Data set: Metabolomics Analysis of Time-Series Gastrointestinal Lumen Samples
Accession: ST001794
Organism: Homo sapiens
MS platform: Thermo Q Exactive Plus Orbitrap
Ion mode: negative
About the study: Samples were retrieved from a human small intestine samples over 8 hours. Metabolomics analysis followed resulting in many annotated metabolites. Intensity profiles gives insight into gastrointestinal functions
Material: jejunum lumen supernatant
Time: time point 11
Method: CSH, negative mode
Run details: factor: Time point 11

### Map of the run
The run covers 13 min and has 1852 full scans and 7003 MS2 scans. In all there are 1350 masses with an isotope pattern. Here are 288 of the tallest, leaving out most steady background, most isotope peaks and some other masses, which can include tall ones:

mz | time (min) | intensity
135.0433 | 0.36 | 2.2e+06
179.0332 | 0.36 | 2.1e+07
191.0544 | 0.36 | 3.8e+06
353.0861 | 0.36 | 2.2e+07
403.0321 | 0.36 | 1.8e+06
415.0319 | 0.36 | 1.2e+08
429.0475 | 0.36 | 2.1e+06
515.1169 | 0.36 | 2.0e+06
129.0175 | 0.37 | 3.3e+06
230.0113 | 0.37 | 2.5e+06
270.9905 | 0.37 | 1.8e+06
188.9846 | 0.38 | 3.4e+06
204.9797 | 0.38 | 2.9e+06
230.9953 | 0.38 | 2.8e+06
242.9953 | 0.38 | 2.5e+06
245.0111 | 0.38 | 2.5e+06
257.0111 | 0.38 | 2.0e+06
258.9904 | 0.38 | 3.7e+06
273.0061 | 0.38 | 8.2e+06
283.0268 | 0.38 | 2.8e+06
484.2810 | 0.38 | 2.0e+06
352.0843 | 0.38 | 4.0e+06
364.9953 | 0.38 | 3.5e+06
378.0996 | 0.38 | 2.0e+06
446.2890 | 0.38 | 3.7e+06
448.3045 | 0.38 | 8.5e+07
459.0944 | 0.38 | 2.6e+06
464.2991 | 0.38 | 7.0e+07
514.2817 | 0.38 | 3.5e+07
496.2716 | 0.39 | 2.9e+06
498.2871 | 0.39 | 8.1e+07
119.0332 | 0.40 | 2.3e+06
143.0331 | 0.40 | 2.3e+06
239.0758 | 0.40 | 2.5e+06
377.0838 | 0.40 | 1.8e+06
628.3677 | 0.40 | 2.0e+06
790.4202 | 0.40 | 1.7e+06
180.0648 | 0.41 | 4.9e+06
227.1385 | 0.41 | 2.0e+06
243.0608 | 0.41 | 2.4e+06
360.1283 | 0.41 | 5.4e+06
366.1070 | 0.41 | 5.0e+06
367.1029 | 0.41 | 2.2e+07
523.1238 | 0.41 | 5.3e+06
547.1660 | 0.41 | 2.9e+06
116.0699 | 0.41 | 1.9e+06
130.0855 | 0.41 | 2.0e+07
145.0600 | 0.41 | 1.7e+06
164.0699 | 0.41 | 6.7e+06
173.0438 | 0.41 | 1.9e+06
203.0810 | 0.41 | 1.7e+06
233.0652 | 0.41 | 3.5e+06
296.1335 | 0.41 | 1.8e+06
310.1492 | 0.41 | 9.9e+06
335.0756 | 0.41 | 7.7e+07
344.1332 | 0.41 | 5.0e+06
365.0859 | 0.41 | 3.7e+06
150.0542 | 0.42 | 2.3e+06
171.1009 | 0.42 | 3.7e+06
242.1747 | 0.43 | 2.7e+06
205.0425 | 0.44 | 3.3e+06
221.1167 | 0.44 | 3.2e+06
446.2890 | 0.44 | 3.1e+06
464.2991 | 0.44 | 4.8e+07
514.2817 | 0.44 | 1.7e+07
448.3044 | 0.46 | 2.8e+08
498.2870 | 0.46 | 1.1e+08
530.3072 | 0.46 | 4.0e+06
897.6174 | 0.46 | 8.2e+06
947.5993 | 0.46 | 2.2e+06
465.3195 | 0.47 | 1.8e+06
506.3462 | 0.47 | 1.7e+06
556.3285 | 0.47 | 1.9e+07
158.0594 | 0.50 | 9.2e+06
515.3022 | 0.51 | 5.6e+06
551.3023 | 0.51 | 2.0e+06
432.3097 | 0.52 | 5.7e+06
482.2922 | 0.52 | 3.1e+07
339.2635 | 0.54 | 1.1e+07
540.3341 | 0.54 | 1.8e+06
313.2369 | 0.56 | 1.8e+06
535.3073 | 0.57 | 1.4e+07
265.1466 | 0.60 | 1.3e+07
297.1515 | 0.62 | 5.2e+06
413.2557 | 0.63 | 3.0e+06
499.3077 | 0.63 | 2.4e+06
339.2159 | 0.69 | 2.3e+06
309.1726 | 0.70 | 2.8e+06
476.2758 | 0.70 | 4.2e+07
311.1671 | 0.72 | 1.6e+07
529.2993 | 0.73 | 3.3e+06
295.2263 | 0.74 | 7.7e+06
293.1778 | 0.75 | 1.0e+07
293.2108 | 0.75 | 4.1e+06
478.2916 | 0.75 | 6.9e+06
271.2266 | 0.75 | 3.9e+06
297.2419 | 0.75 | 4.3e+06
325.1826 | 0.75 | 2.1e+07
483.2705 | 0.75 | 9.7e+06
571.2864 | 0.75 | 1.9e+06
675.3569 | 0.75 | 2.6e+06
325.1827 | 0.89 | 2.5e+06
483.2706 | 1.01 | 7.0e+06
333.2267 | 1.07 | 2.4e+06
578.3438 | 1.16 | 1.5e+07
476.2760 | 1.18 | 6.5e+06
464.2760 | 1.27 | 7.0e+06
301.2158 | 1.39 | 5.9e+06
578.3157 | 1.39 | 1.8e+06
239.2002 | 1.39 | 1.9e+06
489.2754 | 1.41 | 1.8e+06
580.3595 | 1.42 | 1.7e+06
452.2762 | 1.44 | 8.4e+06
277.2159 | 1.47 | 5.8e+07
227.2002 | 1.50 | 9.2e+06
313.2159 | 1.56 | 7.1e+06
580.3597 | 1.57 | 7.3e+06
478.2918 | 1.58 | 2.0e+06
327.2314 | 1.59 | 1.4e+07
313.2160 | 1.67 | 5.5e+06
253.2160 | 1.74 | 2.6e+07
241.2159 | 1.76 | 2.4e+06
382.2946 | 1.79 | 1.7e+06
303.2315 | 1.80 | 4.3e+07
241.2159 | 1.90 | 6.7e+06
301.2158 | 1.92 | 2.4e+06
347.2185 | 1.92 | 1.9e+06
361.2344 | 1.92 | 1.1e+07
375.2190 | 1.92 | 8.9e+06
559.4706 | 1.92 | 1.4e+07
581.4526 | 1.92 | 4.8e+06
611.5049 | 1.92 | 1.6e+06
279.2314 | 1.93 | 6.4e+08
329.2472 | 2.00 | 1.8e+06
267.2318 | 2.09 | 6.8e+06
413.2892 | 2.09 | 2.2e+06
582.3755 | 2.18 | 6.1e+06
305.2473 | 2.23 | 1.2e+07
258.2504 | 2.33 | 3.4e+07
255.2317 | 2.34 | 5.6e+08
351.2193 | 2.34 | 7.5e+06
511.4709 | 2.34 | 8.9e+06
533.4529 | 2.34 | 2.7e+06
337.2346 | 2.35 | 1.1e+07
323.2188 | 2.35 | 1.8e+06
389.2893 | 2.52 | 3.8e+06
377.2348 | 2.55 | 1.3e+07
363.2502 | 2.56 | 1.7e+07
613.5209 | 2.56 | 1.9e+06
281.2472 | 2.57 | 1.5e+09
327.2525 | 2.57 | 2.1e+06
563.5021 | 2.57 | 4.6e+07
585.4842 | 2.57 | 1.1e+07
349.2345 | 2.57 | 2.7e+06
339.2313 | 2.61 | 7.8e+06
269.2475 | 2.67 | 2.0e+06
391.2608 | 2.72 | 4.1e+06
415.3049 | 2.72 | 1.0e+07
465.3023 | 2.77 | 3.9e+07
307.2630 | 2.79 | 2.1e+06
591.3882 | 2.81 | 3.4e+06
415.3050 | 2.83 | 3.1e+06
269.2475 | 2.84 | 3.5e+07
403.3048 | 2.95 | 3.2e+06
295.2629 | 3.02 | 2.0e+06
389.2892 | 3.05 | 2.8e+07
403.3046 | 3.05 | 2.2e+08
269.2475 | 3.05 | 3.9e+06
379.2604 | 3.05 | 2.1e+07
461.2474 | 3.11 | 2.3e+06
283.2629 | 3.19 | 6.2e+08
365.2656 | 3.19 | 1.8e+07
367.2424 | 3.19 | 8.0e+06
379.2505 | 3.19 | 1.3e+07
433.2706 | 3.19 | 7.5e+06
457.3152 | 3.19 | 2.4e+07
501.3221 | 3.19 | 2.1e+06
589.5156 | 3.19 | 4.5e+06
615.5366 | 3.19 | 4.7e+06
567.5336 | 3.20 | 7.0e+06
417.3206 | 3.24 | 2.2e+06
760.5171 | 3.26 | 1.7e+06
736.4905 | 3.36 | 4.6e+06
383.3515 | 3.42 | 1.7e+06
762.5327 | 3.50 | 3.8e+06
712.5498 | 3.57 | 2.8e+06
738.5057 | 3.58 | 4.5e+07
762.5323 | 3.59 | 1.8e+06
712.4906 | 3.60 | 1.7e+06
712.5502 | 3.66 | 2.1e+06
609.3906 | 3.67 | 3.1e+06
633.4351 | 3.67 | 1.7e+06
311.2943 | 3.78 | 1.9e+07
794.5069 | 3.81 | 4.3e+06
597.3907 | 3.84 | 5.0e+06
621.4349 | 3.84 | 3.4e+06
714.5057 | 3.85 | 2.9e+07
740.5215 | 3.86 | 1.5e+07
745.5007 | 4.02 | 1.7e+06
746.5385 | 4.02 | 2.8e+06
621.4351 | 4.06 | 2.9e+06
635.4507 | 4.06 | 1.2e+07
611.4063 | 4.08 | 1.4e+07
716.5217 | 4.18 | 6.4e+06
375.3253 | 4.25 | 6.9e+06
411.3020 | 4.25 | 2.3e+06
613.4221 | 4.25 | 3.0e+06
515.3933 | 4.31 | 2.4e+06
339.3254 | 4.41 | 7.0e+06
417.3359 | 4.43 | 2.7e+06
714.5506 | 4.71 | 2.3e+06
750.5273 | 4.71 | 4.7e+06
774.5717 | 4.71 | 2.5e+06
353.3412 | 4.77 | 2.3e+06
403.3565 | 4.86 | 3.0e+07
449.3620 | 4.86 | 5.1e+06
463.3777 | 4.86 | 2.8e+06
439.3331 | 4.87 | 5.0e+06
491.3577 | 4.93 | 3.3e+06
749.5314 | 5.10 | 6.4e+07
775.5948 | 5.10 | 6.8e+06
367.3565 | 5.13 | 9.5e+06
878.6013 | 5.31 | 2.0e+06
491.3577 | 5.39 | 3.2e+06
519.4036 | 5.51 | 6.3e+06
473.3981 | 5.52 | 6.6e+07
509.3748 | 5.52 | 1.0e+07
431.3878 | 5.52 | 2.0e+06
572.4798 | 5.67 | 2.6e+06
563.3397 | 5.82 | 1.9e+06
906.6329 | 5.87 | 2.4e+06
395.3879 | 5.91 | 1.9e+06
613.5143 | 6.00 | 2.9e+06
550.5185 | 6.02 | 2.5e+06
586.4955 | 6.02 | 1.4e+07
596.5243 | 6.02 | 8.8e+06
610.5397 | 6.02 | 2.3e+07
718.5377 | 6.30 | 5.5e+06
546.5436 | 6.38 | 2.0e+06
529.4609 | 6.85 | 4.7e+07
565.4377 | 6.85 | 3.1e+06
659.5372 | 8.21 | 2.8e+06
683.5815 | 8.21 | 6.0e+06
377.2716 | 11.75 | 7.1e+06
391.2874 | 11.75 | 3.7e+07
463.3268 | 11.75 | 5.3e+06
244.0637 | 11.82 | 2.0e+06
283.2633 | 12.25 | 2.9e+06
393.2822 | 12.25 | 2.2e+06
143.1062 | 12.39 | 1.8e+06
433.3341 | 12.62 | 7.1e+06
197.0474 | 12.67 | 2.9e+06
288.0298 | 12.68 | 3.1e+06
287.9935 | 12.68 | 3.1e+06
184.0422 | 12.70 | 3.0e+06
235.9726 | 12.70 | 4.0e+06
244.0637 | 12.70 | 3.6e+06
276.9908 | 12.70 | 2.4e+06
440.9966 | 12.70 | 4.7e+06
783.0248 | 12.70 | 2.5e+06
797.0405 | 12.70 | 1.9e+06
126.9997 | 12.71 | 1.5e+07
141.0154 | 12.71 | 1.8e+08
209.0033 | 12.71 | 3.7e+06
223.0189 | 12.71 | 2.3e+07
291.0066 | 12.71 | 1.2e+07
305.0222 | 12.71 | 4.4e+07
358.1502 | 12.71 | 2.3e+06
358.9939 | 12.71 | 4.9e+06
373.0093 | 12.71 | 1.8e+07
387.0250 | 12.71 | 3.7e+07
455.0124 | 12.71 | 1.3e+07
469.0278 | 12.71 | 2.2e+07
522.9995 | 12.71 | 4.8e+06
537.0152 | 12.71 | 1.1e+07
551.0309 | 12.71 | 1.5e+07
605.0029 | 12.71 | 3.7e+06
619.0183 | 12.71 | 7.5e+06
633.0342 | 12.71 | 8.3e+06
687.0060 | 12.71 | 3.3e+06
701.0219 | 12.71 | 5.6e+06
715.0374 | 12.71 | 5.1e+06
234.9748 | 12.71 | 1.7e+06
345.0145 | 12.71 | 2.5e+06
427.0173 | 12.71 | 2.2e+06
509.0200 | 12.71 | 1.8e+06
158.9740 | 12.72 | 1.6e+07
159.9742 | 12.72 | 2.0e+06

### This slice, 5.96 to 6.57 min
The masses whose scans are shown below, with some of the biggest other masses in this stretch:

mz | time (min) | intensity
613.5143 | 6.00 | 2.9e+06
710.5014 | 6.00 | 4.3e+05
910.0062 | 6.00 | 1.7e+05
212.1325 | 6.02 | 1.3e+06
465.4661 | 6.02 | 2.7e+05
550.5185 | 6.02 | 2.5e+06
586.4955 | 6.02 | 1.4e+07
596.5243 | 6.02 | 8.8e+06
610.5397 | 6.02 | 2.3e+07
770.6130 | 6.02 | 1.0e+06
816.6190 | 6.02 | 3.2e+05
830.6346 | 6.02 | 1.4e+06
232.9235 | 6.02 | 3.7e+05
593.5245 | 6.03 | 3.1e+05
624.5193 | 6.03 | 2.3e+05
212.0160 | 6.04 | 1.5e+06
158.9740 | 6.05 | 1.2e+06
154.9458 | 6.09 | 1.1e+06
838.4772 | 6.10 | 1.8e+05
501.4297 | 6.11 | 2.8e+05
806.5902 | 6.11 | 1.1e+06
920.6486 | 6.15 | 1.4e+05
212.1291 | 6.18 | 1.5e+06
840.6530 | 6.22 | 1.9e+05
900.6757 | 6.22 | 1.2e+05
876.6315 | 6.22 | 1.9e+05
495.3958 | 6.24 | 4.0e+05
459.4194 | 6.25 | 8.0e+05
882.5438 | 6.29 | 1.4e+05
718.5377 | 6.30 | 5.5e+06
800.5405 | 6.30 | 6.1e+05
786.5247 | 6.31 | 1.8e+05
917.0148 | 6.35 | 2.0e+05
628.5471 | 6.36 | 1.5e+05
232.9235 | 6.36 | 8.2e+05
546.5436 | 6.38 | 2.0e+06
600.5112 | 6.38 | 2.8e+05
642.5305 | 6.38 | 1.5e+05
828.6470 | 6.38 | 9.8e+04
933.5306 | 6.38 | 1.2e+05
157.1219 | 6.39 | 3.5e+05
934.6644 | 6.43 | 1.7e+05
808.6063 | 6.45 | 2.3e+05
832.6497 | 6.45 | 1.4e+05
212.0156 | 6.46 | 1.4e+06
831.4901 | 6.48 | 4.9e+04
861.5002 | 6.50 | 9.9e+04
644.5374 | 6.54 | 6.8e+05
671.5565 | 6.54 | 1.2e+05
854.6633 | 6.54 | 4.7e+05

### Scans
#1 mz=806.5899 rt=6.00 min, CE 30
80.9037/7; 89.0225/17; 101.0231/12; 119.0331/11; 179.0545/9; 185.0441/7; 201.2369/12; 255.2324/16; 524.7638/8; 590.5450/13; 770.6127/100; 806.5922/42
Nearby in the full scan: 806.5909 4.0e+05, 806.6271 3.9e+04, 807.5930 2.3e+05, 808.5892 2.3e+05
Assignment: Probably HexCer 38:1;O3, C44H85NO9, as [M+Cl]-. Another ion of the same compound would help confirm this.

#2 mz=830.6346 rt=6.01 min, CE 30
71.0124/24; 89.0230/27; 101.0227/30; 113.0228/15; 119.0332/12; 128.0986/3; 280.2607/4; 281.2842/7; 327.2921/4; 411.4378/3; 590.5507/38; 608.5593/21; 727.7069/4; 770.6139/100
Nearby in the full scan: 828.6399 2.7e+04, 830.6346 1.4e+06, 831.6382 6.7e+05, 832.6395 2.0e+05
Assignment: Assigned ions: 608.5593 C38H74NO4-, 119.0332 C4H7O4-, 113.0228 C5H5O3-, 101.0227 C4H5O3-, 89.0230 C3H5O3-, 71.0124 C3H3O2-. Ion formula C46H88NO11-; adduct and structure open.

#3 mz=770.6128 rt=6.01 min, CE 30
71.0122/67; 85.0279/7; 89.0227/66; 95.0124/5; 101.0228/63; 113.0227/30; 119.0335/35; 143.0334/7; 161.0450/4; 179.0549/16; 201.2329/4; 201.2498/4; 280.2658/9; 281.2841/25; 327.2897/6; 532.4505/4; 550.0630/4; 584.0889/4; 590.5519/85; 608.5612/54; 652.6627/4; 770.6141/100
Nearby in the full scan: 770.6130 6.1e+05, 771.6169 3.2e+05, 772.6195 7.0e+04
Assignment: Comes out with scan 2, and together they fit one molecule, C44H85NO9, as [M+CH3COO]- there and [M-H]- here. Going by this scan only: Not annotated.

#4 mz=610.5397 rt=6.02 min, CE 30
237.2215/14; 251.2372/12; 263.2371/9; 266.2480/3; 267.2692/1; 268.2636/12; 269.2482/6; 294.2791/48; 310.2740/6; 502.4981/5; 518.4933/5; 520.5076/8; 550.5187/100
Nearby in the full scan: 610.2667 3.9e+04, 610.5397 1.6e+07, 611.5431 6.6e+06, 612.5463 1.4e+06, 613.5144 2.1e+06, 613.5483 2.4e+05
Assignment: Assigned ions: 550.5187 C35H68NO3-, 294.2791 C19H36NO-, 237.2215 C16H29O-. [M+CH3COO]- of Cer 35:1;O2, C35H69NO3; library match, given at the level the spectrum supports. Sum composition; the individual chains are not resolved.

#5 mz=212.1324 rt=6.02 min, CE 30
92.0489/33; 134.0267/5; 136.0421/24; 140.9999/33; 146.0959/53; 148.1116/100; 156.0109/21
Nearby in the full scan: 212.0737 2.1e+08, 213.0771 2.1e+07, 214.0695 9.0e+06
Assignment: No annotation. The spectrum may be mixed.

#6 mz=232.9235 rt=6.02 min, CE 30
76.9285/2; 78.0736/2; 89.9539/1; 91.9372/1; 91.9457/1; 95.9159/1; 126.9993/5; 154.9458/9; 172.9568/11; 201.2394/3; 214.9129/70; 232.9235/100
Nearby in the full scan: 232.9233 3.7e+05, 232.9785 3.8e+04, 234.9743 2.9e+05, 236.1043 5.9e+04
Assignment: Likely inorganic or metal-containing ion.

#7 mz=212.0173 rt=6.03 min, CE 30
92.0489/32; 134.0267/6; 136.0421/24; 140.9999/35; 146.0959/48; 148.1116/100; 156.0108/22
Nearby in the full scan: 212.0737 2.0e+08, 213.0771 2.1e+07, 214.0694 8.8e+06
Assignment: Not annotated. The spectrum may be mixed.

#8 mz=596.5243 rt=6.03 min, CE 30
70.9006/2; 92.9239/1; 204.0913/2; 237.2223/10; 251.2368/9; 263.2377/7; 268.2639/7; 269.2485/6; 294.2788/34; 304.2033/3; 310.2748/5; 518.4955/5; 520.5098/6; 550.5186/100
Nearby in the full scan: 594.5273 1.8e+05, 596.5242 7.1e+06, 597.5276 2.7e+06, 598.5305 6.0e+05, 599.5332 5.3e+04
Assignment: Appears at about the same time as scan 4, and the two masses fit one molecule, C35H69NO3, as [M+CH3COO]- there and [M+HCOO]- here. Fragments: 550.5186 C35H68NO3-, 294.2788 C19H36NO-. C35H69NO3, seen as [M+HCOO]-: Cer 35:1;O2.

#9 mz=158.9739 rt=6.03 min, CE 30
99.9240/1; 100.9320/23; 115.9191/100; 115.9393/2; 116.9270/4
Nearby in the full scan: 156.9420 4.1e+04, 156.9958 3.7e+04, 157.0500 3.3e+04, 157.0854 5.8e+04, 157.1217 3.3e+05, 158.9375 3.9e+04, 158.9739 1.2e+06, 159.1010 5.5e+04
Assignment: Likely inorganic or metal-containing ion.

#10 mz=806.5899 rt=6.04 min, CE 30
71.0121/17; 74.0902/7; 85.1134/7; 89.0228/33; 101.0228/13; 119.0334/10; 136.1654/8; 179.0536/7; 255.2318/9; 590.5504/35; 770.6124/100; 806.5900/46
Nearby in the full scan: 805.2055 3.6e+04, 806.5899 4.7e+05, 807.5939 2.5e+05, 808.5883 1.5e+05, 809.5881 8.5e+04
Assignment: Probably HexCer 38:1;O3, C44H85NO9, as [M+Cl]-. Another ion of the same compound would help confirm this.

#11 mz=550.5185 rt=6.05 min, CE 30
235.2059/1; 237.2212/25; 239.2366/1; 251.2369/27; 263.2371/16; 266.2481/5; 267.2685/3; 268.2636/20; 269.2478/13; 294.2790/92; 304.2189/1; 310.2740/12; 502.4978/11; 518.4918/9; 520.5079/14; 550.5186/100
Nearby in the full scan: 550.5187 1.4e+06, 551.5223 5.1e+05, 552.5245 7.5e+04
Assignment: Appears at about the same time as scan 4, and the two masses fit one molecule, C35H69NO3, as [M+CH3COO]- there and [M-H]- here. Assigned product ions: 294.2790 C19H36NO-, 268.2636 C17H34NO-, 251.2369 C17H31O-, 237.2212 C16H29O-. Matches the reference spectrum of Cer 35:1;O2: C35H69NO3, ion [M-H]-. Only the total of carbons and double bonds is known.

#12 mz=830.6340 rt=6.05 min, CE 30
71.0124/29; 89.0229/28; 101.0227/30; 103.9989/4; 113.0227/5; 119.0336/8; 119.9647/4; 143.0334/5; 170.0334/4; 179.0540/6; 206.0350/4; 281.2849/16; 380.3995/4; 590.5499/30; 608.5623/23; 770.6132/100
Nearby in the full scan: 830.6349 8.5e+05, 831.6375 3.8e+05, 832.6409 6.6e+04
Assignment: Peaks explained: 590.5499 C38H72NO3-, 179.0540 C6H11O6-, 119.0336 C4H7O4-, 101.0227 C4H5O3-, 89.0229 C3H5O3-, 71.0124 C3H3O2-. Ion formula C46H88NO11-; adduct and structure open.

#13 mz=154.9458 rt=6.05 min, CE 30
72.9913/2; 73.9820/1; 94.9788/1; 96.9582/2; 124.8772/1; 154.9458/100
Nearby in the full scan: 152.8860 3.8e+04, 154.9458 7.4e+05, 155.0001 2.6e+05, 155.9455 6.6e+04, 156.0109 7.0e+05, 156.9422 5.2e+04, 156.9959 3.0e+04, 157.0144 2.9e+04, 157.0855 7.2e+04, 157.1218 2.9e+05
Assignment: Likely inorganic or metal-containing ion.

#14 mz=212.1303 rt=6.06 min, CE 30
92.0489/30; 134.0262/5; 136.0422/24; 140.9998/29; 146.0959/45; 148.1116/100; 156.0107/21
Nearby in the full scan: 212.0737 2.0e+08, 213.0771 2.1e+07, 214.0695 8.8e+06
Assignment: No confident match or formula. The spectrum may be mixed.

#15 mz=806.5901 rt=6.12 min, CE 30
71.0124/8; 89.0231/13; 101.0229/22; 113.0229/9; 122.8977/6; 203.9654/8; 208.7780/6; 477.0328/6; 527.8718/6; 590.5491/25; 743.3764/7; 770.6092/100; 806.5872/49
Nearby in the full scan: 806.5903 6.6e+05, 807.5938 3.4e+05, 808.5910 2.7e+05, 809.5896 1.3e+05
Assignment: Probably HexCer 38:1;O3, C44H85NO9, as [M+Cl]-. Another ion of the same compound would help confirm this.

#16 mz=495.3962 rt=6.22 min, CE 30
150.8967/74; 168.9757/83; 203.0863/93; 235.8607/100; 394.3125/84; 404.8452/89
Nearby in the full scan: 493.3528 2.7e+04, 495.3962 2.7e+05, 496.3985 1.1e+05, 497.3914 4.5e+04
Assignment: Best ion formula, uncertain: C31H56ClO2-. Another ion of the same compound would help confirm this. Some main peaks are unassigned, so the spectrum may be mixed.

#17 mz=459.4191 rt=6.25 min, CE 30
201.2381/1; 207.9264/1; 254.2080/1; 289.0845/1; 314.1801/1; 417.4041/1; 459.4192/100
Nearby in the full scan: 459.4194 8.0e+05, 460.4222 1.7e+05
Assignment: Best ion formula, uncertain: C31H55O2-.

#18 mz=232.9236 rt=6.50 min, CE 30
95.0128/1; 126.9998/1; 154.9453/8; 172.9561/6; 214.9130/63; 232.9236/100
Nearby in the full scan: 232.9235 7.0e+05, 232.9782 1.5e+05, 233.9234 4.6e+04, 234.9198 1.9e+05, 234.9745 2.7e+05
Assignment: Likely inorganic or metal-containing ion.

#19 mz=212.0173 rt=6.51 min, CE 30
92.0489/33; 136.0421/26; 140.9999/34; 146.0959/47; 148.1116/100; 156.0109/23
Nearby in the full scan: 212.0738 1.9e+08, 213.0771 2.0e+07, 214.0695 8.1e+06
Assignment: No annotation. The spectrum may be mixed.

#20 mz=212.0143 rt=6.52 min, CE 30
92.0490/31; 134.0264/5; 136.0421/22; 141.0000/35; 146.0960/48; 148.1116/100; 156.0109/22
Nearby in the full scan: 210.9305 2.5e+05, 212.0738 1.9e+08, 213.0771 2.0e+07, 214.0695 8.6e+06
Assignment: No confident match or formula. The spectrum may be mixed.

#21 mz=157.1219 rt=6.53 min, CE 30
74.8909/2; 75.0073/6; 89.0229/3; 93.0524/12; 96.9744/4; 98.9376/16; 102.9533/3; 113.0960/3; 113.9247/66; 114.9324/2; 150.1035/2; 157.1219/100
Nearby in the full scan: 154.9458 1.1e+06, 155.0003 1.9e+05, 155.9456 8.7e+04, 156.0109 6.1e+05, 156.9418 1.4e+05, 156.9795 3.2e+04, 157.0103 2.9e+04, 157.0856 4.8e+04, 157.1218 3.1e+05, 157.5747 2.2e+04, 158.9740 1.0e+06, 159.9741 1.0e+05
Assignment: No annotation.

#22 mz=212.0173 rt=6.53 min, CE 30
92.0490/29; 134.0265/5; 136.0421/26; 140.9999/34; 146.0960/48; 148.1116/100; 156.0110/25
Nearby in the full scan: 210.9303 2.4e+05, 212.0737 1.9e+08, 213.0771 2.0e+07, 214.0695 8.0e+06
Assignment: No confident match or formula. The spectrum may be mixed.

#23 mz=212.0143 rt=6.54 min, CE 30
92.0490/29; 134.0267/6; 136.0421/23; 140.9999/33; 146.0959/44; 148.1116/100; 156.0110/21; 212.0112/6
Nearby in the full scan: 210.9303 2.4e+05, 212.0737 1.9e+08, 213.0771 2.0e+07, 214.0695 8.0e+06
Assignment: Unknown. The spectrum may be mixed.

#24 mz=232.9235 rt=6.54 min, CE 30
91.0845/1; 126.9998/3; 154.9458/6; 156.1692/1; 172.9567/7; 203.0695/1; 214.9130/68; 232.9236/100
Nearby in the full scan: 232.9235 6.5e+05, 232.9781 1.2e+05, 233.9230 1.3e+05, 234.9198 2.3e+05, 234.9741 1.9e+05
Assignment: Likely inorganic or metal-containing ion.

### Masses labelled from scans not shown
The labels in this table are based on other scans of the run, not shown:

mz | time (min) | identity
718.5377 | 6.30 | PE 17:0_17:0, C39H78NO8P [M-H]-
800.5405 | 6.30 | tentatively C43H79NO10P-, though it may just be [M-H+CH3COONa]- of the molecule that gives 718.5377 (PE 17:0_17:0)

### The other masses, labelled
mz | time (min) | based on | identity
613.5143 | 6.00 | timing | probably [M+NO3]- of the molecule that gives 610.5397 (putatively Cer 35:1;O2)
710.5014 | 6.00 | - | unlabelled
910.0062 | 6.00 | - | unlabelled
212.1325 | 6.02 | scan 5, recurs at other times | unlabelled (perhaps background, or a peak's tail)
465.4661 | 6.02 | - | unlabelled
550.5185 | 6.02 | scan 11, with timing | probably [M-H]- of the molecule that gives 610.5397 (putatively Cer 35:1;O2)
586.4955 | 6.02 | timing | probably [M+Cl]- of the molecule that gives 610.5397 (putatively Cer 35:1;O2)
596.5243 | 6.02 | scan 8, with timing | probably [M+HCOO]- of the molecule that gives 610.5397 (putatively Cer 35:1;O2)
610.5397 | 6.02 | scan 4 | putatively Cer 35:1;O2, C35H69NO3 [M+CH3COO]-
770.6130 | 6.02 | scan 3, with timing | probably [M-H]- of the molecule that gives 830.6346 (C44H85NO9)
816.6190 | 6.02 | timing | probably [M+HCOO]- of the molecule that gives 830.6346 (C44H85NO9)
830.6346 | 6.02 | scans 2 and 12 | probably C46H88NO11-, which with 770.6130 and 816.6190 fits [M+CH3COO]- of C44H85NO9
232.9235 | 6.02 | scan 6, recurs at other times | probably an inorganic or metal-containing ion (perhaps background, or a peak's tail)
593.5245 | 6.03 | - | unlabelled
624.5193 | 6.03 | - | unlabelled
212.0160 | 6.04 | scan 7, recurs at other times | unlabelled (perhaps background, or a peak's tail)
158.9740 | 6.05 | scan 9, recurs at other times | probably an inorganic or metal-containing ion (perhaps background, or a peak's tail)
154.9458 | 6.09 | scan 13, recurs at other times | probably an inorganic or metal-containing ion (perhaps background, or a peak's tail)
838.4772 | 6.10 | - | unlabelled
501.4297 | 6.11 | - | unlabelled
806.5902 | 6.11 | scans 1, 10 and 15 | likely HexCer 38:1;O3, C44H85NO9 [M+Cl]-
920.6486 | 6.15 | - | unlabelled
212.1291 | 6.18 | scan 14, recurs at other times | unlabelled (perhaps background, or a peak's tail)
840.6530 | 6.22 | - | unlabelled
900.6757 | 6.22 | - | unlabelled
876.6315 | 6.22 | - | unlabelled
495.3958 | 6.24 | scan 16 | tentatively C31H56ClO2- (the spectrum may be mixed)
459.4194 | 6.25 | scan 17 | tentatively C31H55O2-
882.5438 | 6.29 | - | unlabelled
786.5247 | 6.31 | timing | probably [M-H+HCOONa]- of the molecule that gives 718.5377 (PE 17:0_17:0)
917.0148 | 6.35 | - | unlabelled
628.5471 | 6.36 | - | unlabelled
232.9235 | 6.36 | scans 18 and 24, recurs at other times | probably an inorganic or metal-containing ion (perhaps background, or a peak's tail)
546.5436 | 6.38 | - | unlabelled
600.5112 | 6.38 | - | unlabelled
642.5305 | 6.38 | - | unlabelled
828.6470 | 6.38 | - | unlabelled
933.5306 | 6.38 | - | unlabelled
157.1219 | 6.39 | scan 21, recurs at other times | unlabelled (perhaps background, or a peak's tail)
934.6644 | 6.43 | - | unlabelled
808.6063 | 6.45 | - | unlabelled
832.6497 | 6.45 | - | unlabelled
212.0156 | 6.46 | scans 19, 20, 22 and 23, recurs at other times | unlabelled (perhaps background, or a peak's tail)
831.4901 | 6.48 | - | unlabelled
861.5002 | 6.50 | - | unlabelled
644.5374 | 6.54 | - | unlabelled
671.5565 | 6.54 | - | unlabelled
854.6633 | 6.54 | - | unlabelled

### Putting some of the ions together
- At 6.02 min, 5 masses probably come from one molecule, putatively Cer 35:1;O2 (C35H69NO3): 610.5397 [M+CH3COO]-, 550.5185 [M-H]-, 596.5243 [M+HCOO]-, 586.4955 [M+Cl]- and 613.5143 [M+NO3]-.
- At 6.02 min, 3 masses probably come from one molecule, C44H85NO9: 830.6346 [M+CH3COO]-, 770.6130 [M-H]- and 816.6190 [M+HCOO]-.
- At 6.30 min, 2 masses probably come from one molecule, PE 17:0_17:0 (C39H78NO8P): 718.5377 [M-H]- and 786.5247 [M-H+HCOONa]-.